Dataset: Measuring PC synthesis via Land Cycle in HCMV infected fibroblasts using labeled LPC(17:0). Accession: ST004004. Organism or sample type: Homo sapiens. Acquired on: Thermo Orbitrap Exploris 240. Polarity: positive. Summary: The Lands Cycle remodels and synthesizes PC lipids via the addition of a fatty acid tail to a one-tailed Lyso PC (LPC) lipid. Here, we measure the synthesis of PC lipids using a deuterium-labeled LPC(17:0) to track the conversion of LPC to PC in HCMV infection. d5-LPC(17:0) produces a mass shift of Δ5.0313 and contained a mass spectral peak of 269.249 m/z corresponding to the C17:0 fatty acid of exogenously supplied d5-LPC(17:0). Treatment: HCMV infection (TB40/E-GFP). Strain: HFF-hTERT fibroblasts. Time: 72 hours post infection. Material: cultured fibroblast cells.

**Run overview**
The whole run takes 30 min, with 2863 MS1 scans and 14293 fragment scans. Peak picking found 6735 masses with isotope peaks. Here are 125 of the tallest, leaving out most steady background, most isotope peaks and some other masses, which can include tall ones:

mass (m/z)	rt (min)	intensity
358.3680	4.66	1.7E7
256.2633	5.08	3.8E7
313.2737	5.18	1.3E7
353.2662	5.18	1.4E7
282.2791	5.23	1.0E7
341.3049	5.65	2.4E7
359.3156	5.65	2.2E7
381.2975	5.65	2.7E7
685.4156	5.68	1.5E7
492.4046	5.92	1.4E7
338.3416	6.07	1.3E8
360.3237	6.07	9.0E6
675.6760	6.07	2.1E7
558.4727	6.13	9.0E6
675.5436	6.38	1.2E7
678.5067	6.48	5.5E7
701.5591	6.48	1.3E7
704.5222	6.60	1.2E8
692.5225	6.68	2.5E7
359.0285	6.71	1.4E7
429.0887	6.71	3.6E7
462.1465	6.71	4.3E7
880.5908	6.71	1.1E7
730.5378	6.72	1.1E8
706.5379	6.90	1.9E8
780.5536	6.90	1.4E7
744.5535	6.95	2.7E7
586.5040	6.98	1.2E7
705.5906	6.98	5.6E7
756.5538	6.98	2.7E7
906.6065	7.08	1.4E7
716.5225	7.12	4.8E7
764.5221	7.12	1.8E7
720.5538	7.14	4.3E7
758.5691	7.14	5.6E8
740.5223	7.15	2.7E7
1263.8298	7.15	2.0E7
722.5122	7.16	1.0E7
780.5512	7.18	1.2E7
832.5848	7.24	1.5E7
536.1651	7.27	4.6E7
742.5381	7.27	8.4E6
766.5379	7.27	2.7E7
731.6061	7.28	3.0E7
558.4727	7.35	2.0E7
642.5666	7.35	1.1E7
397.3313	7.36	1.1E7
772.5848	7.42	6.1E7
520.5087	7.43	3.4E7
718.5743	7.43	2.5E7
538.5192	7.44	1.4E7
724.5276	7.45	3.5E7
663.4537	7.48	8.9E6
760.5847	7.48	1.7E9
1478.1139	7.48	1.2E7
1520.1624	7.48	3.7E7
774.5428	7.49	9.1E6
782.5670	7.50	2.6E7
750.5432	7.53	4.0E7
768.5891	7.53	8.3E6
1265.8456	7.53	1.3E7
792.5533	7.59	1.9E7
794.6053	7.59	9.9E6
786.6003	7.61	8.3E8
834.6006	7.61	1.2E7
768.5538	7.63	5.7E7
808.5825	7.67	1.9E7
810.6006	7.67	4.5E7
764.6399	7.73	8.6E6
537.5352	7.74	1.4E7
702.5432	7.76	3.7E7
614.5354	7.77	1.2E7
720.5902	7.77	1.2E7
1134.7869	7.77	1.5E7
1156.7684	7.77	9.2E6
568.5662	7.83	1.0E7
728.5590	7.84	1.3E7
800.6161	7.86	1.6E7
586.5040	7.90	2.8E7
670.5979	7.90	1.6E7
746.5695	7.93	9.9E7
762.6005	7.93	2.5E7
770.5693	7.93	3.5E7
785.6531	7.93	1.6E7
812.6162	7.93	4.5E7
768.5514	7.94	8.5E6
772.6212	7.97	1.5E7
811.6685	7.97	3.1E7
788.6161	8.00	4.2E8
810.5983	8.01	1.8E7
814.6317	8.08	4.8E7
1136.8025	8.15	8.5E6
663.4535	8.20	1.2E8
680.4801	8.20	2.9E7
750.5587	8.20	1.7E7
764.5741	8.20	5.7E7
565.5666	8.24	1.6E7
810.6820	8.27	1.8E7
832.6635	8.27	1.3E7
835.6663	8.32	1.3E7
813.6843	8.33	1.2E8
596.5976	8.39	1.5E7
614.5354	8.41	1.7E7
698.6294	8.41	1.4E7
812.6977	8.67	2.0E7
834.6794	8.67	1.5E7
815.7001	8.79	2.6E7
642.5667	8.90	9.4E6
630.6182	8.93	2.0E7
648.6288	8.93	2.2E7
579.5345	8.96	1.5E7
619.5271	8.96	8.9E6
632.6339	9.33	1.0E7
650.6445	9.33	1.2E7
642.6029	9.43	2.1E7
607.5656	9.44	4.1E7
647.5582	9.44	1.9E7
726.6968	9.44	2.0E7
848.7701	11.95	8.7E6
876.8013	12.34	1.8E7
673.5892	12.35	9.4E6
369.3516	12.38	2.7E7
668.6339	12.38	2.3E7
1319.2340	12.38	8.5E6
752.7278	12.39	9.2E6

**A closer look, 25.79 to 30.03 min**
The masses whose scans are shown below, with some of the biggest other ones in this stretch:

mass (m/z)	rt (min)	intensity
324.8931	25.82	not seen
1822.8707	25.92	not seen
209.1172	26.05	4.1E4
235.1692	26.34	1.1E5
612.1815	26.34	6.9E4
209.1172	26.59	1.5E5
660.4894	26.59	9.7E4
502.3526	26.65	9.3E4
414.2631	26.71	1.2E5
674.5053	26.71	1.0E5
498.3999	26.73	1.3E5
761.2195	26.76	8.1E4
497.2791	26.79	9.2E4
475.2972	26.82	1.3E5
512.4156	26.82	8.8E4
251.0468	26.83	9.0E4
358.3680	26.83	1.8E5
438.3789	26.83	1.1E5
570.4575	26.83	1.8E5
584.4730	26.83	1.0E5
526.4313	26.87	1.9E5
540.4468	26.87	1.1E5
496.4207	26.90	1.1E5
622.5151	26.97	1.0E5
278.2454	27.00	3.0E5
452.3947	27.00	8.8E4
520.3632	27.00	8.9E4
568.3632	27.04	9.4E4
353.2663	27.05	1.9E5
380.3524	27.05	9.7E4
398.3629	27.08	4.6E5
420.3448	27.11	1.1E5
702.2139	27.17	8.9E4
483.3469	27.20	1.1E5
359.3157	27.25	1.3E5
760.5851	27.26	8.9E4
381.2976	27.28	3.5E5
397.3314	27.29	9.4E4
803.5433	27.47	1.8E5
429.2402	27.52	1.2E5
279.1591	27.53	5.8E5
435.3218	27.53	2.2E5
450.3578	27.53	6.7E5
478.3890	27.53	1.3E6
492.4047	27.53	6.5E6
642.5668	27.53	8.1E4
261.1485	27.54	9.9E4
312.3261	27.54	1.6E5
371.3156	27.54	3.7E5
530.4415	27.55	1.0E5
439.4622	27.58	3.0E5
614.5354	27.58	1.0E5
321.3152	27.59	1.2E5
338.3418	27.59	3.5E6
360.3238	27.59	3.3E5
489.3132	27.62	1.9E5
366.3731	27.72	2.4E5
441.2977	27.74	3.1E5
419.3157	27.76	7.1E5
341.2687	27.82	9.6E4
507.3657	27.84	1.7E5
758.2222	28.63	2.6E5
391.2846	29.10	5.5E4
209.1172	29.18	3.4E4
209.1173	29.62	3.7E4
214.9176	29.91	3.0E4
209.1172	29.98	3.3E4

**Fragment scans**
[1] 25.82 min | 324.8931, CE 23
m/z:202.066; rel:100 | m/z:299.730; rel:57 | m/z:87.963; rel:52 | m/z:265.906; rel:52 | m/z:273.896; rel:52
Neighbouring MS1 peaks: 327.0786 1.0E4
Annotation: Reads as inorganic or metal-containing ion. Confidence 0.65.

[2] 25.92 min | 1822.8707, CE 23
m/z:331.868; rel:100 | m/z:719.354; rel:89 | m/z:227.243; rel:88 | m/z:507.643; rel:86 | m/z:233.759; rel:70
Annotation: Ion formula probably C86H128N13O28S+. Some main peaks are unassigned, so the spectrum may be mixed.

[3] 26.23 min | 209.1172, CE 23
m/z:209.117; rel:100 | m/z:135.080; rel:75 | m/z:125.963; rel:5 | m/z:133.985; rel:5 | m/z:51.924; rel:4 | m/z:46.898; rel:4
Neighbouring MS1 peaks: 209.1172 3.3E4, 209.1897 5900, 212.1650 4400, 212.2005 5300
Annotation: Composition C12H17O3+; not identified further. Confidence 0.98.
Peaks:
  209.117 precursor
  135.080 C9H11O+

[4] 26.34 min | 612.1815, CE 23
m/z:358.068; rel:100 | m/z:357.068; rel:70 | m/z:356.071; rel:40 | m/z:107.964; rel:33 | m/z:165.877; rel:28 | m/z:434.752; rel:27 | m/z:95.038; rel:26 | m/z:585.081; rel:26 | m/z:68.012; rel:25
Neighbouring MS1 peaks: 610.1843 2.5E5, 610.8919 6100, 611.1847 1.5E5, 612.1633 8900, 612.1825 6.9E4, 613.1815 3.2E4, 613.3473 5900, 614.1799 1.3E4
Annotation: C26H32FKN7O5S+ fits the precursor's mass; [M+K]+ of C26H32FN7O5S. Structure not assigned.
Peaks:
  107.964 C3FKN+

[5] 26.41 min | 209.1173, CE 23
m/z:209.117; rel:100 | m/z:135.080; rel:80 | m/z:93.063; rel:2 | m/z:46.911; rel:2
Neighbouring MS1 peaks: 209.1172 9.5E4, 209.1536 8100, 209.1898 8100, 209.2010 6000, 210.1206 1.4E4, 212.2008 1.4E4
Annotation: Composition C12H17O3+; not identified further. Confidence 0.98.
Peaks:
  209.117 precursor
  135.080 C9H11O+

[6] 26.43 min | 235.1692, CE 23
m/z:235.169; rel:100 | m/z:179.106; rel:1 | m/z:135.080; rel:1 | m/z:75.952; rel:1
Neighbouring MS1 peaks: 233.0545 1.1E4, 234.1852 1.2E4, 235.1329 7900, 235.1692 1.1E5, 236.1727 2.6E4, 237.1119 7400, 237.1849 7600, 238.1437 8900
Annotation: Composition C15H23O2+; not identified further. Confidence 0.98.
Peaks:
  235.169 precursor
  179.106 C11H15O2+
  135.080 C9H11O+

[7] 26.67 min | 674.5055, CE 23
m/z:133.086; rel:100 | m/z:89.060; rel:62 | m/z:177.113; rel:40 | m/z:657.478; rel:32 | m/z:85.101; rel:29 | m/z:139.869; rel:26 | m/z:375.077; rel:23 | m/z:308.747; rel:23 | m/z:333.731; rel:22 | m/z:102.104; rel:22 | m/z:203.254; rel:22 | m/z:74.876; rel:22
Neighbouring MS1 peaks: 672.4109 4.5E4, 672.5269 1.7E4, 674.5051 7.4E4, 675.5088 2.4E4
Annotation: C33H72NO12+; most likely C33H68O12 as [M+NH4]+. No structure assigned. Confidence 0.91. Likely class: Organooxygen compounds.
Structure candidates for C33H68O12 [M+NH4]+, most likely first:
  CCCCCCCCCCCOCCOCCOCCOCCOCCOCCOCCOCCOCCOCCOCCO (51%)
  none of these (49%)
Peaks:
  657.478 C33H69O12+
  177.113 C8H17O4+
  133.086 C6H13O3+
  89.060 C4H9O2+
  85.101 C6H13+

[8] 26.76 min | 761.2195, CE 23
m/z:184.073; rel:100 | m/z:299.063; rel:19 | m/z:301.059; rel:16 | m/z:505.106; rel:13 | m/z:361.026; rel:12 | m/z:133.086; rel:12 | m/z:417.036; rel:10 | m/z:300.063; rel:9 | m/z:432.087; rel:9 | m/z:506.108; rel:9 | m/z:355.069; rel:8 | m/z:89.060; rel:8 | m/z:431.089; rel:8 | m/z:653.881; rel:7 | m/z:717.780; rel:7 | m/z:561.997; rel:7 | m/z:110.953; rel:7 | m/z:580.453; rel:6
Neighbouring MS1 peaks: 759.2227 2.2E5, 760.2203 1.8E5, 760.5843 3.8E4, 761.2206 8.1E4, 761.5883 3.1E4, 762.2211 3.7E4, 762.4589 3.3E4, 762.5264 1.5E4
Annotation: Unknown.

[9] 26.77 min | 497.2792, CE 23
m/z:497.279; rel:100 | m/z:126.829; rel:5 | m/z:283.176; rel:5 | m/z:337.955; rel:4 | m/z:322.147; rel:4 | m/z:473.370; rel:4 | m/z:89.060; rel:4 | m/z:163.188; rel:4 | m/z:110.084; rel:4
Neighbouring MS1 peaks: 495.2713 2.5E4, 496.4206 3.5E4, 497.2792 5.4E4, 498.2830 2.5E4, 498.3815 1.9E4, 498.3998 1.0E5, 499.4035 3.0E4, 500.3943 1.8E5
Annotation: Ion formula probably C28H43NaO4P+. This ion alone may not settle the call.

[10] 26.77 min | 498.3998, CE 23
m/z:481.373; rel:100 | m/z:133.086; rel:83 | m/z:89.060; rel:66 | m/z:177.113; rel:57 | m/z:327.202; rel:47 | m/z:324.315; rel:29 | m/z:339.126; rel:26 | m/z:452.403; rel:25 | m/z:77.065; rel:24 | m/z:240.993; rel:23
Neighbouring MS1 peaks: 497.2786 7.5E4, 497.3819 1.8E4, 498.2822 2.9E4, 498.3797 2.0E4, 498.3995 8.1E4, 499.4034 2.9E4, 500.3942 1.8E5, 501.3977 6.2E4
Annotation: C25H56NO8+; most likely C25H52O8 as [M+NH4]+. No structure assigned. Confidence 0.94. Likely class: Organooxygen compounds.
Structure candidates for C25H52O8 [M+NH4]+, most likely first:
  CCCCCCCCCCCOCCOCCOCCOCCOCCOCCOCCO (51%)
  none of these (49%)
Peaks:
  481.373 C25H53O8+
  327.202 C14H31O8+
  177.113 C8H17O4+
  133.086 C6H13O3+
  89.060 C4H9O2+

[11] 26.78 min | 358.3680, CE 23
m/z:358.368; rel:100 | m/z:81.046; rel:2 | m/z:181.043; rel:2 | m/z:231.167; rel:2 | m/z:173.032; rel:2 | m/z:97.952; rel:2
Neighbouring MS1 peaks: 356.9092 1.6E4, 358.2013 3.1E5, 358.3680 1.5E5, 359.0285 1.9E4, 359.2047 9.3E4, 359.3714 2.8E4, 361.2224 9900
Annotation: Ion formula probably C22H48NO2+. The spectrum may be mixed.

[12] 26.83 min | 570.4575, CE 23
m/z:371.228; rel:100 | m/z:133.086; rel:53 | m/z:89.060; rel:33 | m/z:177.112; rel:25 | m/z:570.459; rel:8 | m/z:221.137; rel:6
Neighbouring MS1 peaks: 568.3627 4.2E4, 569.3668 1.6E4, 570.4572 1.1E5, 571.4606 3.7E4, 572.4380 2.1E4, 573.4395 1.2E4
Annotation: C29H64NO9+; most likely C29H60O9 as [M+NH4]+. No structure assigned. Confidence 0.94.
Structure candidates for C29H60O9 [M+NH4]+, most likely first:
  CCCCCCCCCCCC(C)OCCOCCOCCOCCOCCOCCOCCOCCO (23%)
  CCCCCCCCCCCCCOCCOCCOCCOCCOCCOCCOCCOCCO (6%)
  CCCCCCC(CCCCCC)OCCOCCOCCOCCOCCOCCOCCOCCO (in silico) (3%)
  none of these (68%)
Peaks:
  570.459 precursor
  371.228 C16H35O9+
  177.112 C8H17O4+
  133.086 C6H13O3+
  89.060 C4H9O2+

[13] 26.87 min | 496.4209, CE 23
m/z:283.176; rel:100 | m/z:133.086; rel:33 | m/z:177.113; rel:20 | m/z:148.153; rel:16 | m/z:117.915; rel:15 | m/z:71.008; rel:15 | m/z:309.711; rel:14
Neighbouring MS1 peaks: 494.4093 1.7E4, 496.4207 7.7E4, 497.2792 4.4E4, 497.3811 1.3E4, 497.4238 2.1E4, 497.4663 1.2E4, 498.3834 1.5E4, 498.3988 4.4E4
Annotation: C26H58NO7+; most likely C26H54O7 as [M+NH4]+. No structure assigned. Confidence 0.91.
Structure candidates for C26H54O7 [M+NH4]+, most likely first:
  3,6,9,12,15,18-Hexaoxadotriacontan-1-ol, CCCCCCCCCCCCCCOCCOCCOCCOCCOCCOCCO (28%)
  CCCCCCCCCCCCC(C)OCCOCCOCCOCCOCCOCCO (in silico) (5%)
  none of these (67%)
Peaks:
  283.176 C12H27O7+

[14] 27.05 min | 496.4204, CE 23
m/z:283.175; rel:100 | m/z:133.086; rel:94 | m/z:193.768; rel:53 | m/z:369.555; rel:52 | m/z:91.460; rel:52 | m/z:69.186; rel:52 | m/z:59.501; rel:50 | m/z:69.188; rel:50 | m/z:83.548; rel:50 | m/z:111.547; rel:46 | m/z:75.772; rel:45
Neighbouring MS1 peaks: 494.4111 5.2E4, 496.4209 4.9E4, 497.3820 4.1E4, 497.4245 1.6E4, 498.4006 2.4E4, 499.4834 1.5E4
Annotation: C26H58NO7+; most likely C26H54O7 as [M+NH4]+. No structure assigned. Some main peaks are unassigned, so the spectrum may be mixed.

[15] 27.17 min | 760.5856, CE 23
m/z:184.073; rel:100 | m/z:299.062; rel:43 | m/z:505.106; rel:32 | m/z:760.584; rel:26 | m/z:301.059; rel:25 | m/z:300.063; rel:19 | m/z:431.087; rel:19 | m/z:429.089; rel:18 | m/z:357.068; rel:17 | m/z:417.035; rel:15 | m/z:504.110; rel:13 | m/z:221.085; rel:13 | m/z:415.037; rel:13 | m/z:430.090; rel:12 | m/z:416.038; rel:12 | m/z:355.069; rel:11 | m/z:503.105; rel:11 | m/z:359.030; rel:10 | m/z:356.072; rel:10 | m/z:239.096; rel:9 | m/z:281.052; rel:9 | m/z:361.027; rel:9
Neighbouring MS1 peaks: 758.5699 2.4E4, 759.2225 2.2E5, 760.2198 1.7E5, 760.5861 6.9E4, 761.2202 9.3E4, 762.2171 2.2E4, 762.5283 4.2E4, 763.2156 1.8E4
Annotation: Ion formula probably C42H83NO8P+. A better scan would help confirm this. The spectrum may be mixed.

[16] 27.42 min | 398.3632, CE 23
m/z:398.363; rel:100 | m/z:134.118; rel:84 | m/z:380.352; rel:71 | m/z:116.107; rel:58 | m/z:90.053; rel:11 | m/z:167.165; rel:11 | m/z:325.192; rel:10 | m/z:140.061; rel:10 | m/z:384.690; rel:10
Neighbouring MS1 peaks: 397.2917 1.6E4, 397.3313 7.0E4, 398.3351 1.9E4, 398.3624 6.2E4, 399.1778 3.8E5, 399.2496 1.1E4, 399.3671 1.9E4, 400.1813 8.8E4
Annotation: C24H48NO3+; most likely C24H47NO3 as [M+H]+. No structure assigned. Confidence 0.87.
Peaks:
  398.363 precursor
  380.352 C24H46NO2+
  134.118 C6H16NO2+
  116.107 C6H14NO+

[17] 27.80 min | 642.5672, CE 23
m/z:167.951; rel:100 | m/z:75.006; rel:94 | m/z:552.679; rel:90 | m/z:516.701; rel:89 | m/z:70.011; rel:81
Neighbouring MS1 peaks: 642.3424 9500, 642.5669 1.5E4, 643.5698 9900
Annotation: Reads as inorganic or metal-containing ion. Confidence 0.65.

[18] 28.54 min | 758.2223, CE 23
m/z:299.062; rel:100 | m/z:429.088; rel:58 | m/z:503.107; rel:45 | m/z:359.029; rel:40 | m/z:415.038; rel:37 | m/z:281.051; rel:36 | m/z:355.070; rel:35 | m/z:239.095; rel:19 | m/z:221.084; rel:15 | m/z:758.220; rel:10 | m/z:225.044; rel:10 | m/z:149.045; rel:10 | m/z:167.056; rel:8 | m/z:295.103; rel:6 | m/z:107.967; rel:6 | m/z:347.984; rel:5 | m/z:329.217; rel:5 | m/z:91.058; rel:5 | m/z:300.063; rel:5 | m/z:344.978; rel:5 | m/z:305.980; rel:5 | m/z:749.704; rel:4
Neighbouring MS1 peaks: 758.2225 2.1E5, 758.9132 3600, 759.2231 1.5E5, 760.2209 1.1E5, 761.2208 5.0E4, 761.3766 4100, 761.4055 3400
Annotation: No annotation.

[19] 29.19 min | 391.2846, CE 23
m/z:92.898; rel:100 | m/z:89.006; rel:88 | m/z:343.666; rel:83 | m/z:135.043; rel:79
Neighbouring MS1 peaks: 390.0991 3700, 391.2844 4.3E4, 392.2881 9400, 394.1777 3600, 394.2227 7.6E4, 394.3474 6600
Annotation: Ion formula probably C24H39O4+. Some main peaks are unassigned, so the spectrum may be mixed.

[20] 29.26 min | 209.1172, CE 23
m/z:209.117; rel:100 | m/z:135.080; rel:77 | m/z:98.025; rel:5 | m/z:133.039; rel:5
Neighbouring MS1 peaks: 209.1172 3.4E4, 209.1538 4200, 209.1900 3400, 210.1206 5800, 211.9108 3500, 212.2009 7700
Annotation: Composition C12H17O3+; not identified further. Confidence 0.98.
Peaks:
  209.117 precursor
  135.080 C9H11O+

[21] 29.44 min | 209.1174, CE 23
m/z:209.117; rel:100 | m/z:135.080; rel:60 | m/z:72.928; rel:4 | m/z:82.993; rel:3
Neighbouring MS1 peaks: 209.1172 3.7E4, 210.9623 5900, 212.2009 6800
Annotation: Composition C12H17O3+; not identified further. Confidence 0.92.
Structure candidates for C12H16O3 [M+H]+, most likely first:
  ethyl 2-(4-methoxyphenyl)propanoate, CCOC(=O)C(C)c1ccc(OC)cc1 (10%)
  none of these (90%)
Peaks:
  209.117 precursor
  135.080 C9H11O+

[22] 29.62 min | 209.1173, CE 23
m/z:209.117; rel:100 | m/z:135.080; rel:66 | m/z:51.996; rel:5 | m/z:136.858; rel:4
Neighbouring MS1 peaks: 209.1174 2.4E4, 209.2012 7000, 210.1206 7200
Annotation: Composition C12H17O3+; not identified further. Confidence 0.93.
Peaks:
  209.117 precursor
  135.080 C9H11O+

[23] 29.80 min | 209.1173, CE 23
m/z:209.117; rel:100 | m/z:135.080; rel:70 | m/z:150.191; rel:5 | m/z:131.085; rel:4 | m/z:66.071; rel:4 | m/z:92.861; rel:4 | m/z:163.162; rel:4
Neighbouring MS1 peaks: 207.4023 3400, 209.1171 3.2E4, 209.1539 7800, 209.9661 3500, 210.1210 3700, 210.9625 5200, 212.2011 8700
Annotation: Composition C12H17O3+; not identified further. Confidence 0.95.
Peaks:
  209.117 precursor
  135.080 C9H11O+
  131.085 C10H11+

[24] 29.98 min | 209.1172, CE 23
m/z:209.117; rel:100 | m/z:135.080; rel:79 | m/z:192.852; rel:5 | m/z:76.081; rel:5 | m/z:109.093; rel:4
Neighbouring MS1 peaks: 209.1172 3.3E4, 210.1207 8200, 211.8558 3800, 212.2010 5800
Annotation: Composition C12H17O3+; not identified further. Confidence 0.98.
Peaks:
  209.117 precursor
  135.080 C9H11O+

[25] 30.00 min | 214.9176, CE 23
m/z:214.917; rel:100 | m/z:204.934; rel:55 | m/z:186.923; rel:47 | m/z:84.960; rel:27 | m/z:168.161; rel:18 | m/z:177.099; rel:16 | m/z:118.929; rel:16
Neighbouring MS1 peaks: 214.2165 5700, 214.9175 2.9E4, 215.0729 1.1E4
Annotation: Reads as inorganic or metal-containing ion. Confidence 0.80.

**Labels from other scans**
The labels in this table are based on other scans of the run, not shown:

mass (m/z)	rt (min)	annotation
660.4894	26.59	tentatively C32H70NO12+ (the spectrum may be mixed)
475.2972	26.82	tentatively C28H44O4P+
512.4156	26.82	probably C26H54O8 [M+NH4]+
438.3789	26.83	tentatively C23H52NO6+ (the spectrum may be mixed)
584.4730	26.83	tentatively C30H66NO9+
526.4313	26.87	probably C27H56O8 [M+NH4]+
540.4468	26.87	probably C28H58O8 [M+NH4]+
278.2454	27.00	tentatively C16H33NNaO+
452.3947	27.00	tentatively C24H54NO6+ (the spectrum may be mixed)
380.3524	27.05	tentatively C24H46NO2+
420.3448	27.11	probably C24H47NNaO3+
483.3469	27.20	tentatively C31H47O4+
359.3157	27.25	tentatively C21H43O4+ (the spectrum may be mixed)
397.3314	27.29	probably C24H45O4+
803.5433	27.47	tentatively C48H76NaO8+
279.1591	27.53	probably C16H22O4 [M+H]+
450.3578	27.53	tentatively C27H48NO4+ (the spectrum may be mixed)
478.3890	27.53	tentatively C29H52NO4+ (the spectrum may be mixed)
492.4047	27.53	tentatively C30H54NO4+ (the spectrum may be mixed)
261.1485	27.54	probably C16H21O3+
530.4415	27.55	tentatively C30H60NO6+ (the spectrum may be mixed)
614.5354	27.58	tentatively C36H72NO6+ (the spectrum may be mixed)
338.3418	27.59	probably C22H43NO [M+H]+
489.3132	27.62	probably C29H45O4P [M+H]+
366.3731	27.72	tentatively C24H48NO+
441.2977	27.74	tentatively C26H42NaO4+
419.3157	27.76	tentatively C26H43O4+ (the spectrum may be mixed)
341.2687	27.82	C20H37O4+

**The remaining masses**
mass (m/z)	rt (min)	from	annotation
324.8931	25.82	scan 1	probably an inorganic or metal-containing ion (not in the survey scan, so doubtful)
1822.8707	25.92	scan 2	tentatively C86H128N13O28S+ (the spectrum may be mixed) (not in the survey scan, so doubtful)
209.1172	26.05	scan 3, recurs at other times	C12H17O3+ (perhaps background, or a peak's tail)
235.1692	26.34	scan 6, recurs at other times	C15H23O2+ (perhaps background, or a peak's tail)
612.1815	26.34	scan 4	probably C26H32FN7O5S [M+K]+
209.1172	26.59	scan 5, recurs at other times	C12H17O3+ (perhaps background, or a peak's tail)
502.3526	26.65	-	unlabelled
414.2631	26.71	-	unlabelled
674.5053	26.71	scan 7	probably C33H68O12 [M+NH4]+
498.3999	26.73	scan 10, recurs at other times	probably C25H52O8 [M+NH4]+ (perhaps background, or a peak's tail)
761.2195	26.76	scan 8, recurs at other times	unlabelled (perhaps background, or a peak's tail)
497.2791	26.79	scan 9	tentatively C28H43NaO4P+
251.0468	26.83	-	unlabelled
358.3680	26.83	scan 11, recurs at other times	tentatively C22H48NO2+ (the spectrum may be mixed) (perhaps background, or a peak's tail)
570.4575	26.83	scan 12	probably C29H60O9 [M+NH4]+
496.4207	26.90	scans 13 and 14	probably C26H54O7 [M+NH4]+
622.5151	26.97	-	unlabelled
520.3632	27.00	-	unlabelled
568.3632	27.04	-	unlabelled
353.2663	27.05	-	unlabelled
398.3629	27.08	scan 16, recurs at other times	probably C24H47NO3 [M+H]+ (perhaps background, or a peak's tail)
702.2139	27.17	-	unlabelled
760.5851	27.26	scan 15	tentatively C42H83NO8P+ (the spectrum may be mixed)
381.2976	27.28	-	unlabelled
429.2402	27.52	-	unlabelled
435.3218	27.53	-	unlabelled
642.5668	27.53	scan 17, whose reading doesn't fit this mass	unlabelled
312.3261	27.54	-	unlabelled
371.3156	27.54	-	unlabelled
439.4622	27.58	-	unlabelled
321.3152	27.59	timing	probably [M+H-NH3]+ of the molecule that gives 338.3418 (C22H43NO)
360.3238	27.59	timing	probably [M+Na]+ of the molecule that gives 338.3418 (C22H43NO)
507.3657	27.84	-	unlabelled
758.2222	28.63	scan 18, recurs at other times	unlabelled (perhaps background, or a peak's tail)
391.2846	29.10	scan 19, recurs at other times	tentatively C24H39O4+ (the spectrum may be mixed) (perhaps background, or a peak's tail)
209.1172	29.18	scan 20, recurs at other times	C12H17O3+ (perhaps background, or a peak's tail)
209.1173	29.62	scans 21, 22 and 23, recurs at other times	C12H17O3+ (perhaps background, or a peak's tail)
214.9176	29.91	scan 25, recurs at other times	probably an inorganic or metal-containing ion (perhaps background, or a peak's tail)
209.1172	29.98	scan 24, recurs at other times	C12H17O3+ (perhaps background, or a peak's tail)

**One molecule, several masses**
- At 27.59 min, 3 masses probably come from one molecule, C22H43NO: 338.3418 [M+H]+, 360.3238 [M+Na]+ and 321.3152 [M+H-NH3]+.